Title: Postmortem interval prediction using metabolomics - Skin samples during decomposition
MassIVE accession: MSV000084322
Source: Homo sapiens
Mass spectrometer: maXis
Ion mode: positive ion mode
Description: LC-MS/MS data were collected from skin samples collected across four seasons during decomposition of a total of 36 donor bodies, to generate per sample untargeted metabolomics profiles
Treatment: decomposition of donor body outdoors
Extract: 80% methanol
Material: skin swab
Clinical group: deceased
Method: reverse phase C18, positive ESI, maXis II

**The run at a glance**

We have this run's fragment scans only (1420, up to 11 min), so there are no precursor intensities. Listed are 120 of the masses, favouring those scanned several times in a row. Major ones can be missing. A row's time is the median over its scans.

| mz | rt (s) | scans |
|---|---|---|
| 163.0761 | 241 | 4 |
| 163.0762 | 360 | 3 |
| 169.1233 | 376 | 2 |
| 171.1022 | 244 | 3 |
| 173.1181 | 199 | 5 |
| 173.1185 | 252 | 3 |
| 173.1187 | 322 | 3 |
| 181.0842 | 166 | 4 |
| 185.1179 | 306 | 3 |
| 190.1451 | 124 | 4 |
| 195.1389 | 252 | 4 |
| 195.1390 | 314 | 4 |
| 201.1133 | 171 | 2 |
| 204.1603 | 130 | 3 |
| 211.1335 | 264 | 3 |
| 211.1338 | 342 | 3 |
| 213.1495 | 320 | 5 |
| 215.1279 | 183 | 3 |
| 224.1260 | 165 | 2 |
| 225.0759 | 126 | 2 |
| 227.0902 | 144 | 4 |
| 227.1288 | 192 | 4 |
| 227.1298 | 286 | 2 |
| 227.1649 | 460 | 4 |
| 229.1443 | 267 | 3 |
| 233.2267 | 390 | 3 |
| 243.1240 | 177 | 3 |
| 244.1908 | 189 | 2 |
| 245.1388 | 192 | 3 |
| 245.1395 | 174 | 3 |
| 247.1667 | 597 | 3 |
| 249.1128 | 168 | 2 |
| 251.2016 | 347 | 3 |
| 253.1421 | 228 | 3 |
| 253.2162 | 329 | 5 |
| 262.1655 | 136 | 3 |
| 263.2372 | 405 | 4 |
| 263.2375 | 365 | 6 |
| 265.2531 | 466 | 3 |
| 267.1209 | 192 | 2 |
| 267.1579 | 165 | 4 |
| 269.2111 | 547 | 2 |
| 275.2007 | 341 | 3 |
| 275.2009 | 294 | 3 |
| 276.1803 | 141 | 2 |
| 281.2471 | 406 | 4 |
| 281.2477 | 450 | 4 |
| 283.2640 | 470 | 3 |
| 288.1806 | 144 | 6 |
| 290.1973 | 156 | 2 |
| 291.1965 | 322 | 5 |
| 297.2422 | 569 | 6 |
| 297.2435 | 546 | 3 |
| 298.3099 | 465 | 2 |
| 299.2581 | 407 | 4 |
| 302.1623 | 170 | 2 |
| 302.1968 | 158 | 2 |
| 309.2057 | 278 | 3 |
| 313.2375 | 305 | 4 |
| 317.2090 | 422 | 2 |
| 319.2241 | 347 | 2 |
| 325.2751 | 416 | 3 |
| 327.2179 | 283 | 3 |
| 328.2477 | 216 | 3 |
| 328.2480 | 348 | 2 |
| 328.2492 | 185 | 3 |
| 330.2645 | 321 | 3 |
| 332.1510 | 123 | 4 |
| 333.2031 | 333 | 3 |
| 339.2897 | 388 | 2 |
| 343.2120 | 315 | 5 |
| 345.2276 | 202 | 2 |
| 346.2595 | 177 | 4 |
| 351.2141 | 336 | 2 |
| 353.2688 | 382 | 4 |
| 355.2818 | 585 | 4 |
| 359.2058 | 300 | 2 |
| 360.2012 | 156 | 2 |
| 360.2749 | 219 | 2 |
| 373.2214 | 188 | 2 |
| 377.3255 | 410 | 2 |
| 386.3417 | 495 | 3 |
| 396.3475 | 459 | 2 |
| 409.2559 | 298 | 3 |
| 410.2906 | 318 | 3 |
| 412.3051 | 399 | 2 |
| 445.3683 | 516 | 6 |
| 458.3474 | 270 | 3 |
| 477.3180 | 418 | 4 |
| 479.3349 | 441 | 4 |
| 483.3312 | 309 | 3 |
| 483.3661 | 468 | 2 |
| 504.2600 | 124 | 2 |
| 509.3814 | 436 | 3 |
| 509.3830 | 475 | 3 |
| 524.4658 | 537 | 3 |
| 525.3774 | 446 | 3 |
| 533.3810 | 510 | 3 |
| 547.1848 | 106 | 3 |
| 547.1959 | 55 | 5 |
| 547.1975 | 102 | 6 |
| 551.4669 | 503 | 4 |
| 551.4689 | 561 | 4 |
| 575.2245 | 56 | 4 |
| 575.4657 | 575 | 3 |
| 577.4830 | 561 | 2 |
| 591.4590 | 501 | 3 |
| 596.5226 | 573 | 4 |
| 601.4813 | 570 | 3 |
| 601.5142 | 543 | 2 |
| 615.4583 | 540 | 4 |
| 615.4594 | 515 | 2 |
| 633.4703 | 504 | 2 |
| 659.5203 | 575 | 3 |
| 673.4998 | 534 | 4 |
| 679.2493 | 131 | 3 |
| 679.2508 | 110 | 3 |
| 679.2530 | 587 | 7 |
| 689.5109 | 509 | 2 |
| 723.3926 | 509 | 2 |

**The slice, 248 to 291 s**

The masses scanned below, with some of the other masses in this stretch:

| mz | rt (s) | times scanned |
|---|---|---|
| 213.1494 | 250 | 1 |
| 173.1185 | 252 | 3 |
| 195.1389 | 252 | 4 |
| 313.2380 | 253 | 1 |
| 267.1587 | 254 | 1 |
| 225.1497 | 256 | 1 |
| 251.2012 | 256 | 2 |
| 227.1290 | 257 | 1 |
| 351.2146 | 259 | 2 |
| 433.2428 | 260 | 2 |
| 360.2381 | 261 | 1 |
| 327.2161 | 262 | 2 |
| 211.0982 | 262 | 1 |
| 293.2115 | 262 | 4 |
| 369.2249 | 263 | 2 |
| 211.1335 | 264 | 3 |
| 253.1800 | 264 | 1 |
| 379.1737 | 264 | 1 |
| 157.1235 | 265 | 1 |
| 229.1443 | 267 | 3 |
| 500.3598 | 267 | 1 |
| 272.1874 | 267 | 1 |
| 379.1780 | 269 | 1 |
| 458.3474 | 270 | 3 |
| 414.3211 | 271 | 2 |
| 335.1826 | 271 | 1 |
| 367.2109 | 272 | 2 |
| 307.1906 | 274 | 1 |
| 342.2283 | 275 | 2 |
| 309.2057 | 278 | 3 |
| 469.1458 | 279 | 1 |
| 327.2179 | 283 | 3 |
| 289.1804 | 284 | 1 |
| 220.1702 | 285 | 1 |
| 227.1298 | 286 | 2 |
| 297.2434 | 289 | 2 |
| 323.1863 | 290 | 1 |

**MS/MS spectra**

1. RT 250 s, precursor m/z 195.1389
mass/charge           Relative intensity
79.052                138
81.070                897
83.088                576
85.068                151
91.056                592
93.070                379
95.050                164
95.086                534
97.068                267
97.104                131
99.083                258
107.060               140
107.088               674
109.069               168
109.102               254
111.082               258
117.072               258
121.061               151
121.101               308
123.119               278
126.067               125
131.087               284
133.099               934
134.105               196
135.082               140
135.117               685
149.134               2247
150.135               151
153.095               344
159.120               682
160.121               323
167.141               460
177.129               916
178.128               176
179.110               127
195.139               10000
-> The ion is C12H19O2+. Confidence 1.00.
Fragment ions:
  81.070 C6H9+
  91.056 C7H7+
  93.070 C7H9+
  95.050 C6H7O+
  95.086 C7H11+
  109.102 C8H13+ loss of C4H6O2
  111.082 C7H11O+ loss of C5H8O
  117.072 C9H9+
  121.101 C9H13+ loss of C3H6O2
  131.087 C10H11+
  135.082 C9H11O+ loss of C3H8O
  135.117 C10H15+ loss of C2H4O2
  149.134 C11H17+ loss of CH2O2
  167.141 C11H19O+ loss of CO
  177.129 C12H17O+ loss of H2O
  195.139 C12H19O2+ (precursor)

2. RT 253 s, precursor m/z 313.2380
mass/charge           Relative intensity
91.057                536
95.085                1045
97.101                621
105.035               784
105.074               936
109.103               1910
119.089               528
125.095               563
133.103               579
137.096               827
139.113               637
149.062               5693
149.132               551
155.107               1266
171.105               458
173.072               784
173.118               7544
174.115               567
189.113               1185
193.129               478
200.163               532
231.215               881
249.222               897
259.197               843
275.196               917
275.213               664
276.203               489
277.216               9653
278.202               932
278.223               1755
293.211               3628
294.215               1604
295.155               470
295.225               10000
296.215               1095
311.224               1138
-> The ion is C18H33O4+. Confidence 1.00.
Fragment ions:
  95.085 C7H11+
  97.101 C7H13+
  105.035 C7H5O+
  109.103 C8H13+
  125.095 C8H13O+
  133.103 C10H13+
  137.096 C9H13O+
  139.113 C9H15O+
  149.132 C11H17+
  155.107 C9H15O2+
  173.118 C9H17O3+
  189.113 C9H17O4+
  249.222 C17H29O+ loss of CH2O2 + H2O
  277.216 C18H29O2+ loss of 2 H2O
  295.225 C18H31O3+ loss of H2O

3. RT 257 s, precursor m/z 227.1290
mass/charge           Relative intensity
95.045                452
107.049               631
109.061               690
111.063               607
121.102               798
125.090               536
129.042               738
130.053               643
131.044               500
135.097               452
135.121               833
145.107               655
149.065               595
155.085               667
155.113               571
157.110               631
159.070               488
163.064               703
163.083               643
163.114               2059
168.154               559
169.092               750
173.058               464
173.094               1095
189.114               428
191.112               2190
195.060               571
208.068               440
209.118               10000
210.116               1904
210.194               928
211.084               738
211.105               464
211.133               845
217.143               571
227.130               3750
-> The ion is C12H19O4+. Possibly formed in the source. Confidence 0.94.
Fragment ions:
  107.049 C7H7O+
  121.102 C9H13+
  155.085 C12H11+
  189.114 C9H17O4+ loss of C3H2
  209.118 C12H17O3+ loss of H2O
  227.130 C12H19O4+ (precursor)

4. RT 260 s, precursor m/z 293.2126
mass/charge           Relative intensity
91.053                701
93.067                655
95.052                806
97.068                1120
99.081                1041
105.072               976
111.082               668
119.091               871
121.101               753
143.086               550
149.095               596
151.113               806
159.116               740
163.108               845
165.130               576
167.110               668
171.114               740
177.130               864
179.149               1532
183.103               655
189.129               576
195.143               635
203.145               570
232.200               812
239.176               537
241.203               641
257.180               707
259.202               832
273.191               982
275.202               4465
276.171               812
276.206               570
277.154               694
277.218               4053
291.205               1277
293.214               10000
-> Ion formula probably C18H29O3+. This scan alone may not settle the call.

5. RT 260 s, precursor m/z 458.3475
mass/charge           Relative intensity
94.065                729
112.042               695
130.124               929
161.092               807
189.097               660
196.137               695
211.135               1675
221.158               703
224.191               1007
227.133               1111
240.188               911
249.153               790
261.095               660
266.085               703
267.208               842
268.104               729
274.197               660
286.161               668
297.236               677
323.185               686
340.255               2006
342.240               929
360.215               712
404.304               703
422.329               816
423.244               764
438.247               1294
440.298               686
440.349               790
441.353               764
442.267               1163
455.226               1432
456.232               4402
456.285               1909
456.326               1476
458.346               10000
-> Mass differences fit 2 H2O to 422.329. Low-mass fragments fit 130.124 C7H16NO+. No formula scored well. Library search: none.

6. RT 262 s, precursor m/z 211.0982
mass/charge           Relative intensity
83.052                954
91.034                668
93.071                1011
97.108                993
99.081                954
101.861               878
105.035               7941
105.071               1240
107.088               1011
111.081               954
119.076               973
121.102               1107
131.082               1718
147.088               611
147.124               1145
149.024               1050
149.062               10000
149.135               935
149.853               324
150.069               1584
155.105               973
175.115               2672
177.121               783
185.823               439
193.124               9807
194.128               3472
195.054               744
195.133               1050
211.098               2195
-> Ion formula probably C11H15O4+. This scan alone may not settle the call.

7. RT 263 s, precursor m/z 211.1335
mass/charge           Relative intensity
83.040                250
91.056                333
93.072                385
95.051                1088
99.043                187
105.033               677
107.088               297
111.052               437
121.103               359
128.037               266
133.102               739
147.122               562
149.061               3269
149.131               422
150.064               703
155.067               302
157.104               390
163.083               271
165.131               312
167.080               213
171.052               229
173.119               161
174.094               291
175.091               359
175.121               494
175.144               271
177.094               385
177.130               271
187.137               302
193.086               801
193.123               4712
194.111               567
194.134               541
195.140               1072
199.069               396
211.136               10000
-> Mass differences fit H2O to 193.123. Formula candidates: C12H19O3+, score 0.90. If right, neutral C12H18O3, [M+H]+. Assuming C12H19O3+: peaks explained: 193.123 C12H17O2+, 149.131 C11H17+, 149.061 C9H9O2+, 133.102 C10H13+, 105.033 C7H5O+, 91.056 C7H7+. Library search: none.

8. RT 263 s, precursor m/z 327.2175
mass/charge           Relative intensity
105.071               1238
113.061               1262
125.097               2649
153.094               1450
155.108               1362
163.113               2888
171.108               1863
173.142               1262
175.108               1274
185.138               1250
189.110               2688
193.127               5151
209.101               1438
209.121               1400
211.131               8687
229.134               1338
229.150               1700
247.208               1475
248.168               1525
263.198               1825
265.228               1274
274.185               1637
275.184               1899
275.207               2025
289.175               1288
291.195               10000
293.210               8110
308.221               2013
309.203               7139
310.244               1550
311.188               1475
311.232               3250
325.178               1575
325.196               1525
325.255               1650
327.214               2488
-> Ion formula probably C18H31O5+. This scan alone may not settle the call.

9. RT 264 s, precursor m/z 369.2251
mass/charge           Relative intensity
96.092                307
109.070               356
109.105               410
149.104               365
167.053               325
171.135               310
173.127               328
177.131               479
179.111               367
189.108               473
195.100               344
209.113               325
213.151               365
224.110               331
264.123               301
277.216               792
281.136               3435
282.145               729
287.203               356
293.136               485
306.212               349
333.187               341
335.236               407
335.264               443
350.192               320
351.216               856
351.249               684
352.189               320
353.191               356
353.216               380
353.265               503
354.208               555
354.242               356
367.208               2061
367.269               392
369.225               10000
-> Ion formula probably C20H33O6+. This ion alone may not settle the call.

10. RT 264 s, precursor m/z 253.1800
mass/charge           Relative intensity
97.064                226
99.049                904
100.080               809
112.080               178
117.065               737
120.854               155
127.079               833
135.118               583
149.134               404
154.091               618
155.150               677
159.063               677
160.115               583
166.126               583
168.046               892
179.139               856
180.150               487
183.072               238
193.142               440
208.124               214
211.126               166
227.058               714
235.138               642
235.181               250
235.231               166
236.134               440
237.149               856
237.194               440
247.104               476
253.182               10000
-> Mass differences fit C2H7N to 208.124. Low-mass fragments fit 135.118 C10H15+. No formula scored well. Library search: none.

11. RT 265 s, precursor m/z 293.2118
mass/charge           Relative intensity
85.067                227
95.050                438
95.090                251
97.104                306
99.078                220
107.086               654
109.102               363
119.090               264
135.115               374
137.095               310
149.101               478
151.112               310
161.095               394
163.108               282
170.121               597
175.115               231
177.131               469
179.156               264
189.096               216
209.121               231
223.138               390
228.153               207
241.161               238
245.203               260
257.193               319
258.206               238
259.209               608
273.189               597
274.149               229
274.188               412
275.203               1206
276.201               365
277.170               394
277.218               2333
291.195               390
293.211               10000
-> Ion formula probably C18H29O3+.

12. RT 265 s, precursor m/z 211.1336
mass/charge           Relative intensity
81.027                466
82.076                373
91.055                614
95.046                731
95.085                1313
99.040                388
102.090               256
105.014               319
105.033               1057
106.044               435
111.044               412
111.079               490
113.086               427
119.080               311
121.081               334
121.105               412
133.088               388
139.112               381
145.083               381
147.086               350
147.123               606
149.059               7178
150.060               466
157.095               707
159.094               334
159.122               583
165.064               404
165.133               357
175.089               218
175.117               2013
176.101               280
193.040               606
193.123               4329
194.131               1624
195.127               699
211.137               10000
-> Mass differences fit H2O to 193.123. Formula candidates: C12H19O3+, score 0.85. If right, neutral C12H18O3, [M+H]+. Assuming C12H19O3+: assigned product ions: 193.123 C12H17O2+, 149.059 C9H9O2+, 139.112 C9H15O+, 111.079 C7H11O+, 111.044 C6H7O2+, 105.033 C7H5O+, 95.085 C7H11+, 91.055 C7H7+. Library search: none.

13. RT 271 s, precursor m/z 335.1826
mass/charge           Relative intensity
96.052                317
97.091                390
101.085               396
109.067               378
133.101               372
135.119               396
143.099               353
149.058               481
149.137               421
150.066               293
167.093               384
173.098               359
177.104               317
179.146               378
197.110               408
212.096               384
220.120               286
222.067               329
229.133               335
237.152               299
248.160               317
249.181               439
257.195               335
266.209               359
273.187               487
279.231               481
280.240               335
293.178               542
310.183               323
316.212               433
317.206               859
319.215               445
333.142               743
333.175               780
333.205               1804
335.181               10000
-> Ion formula probably C17H28NaO5+. This ion alone may not settle the call.

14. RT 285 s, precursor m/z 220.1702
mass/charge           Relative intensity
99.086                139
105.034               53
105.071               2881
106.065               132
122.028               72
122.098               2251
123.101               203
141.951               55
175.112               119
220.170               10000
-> Likely formula C14H21NO ([M+H]+, ion C14H22NO+). Confidence 0.99. Likely class: Fatty Acyls.
Fragment ions:
  105.071 C8H9+
  106.065 C7H8N+
  122.098 C8H12N+ loss of C6H10O
  175.112 C12H15O+ loss of C2H7N
  220.170 C14H22NO+ (precursor)
Structure candidates for C14H21NO [M+H]+, most likely first:
  0.13 3-methyl-N-(2-phenylethyl)pentanamide, CCC(C)CC(=O)NCCc1ccccc1
  0.09 Phenylethylamide 219.2, CCCCCC(=O)NCCc1ccccc1
  0.78 none of these

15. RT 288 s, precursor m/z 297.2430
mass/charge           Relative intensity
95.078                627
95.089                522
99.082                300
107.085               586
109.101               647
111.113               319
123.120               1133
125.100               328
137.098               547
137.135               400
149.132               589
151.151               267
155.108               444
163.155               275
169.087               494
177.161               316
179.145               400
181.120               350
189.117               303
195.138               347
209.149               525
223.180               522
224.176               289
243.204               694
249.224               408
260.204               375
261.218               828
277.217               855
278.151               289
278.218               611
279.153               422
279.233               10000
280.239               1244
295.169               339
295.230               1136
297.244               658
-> Likely formula C18H32O3 ([M+H]+, ion C18H33O3+). Confidence 0.72.
Fragment ions:
  107.085 C8H11+
  109.101 C8H13+
  137.098 C9H13O+
  149.132 C11H17+
  155.108 C9H15O2+
  169.087 C9H13O3+
  249.224 C17H29O+ loss of CH4O2
  279.233 C18H31O2+ loss of H2O
  297.244 C18H33O3+ (precursor)

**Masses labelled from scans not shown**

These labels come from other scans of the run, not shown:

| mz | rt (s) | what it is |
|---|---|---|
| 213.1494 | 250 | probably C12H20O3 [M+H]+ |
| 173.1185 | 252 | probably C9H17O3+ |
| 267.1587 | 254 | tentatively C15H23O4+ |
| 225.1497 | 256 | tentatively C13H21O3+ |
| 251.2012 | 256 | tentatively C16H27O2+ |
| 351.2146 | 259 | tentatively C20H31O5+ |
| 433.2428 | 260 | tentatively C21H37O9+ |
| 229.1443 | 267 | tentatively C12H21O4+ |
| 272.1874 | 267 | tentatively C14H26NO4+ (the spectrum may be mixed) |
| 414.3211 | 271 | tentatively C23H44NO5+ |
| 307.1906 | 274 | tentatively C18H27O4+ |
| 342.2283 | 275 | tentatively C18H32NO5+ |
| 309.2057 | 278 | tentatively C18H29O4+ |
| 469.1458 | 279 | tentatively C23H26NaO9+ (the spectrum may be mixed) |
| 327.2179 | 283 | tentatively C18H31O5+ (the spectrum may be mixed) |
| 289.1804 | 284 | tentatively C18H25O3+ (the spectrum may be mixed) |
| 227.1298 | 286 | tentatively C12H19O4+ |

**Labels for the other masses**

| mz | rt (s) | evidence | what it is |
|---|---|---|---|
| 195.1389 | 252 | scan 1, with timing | probably [M+H-H2O]+ of the molecule that gives 213.1494 (C12H20O3) |
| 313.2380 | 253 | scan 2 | C18H33O4+ |
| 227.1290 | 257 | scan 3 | probably C12H19O4+ |
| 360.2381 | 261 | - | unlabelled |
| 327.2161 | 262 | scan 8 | tentatively C18H31O5+ |
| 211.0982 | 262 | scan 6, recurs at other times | tentatively C11H15O4+ (perhaps background, or a peak's tail) |
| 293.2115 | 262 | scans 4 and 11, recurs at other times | tentatively C18H29O3+ (perhaps background, or a peak's tail) |
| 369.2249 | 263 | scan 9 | tentatively C20H33O6+ |
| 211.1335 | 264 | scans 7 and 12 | unlabelled |
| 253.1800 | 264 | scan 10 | unlabelled |
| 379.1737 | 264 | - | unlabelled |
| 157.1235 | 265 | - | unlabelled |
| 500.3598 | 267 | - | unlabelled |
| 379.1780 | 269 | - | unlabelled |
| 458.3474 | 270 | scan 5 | unlabelled |
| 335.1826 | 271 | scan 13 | tentatively C17H28NaO5+ |
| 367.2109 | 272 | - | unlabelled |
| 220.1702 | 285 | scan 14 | probably C14H21NO [M+H]+ |
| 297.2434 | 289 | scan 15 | probably C18H32O3 [M+H]+ |
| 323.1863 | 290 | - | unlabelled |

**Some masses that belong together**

- At 250 s, 2 masses probably come from one molecule, C12H20O3: 213.1494 [M+H]+ and 195.1389 [M+H-H2O]+.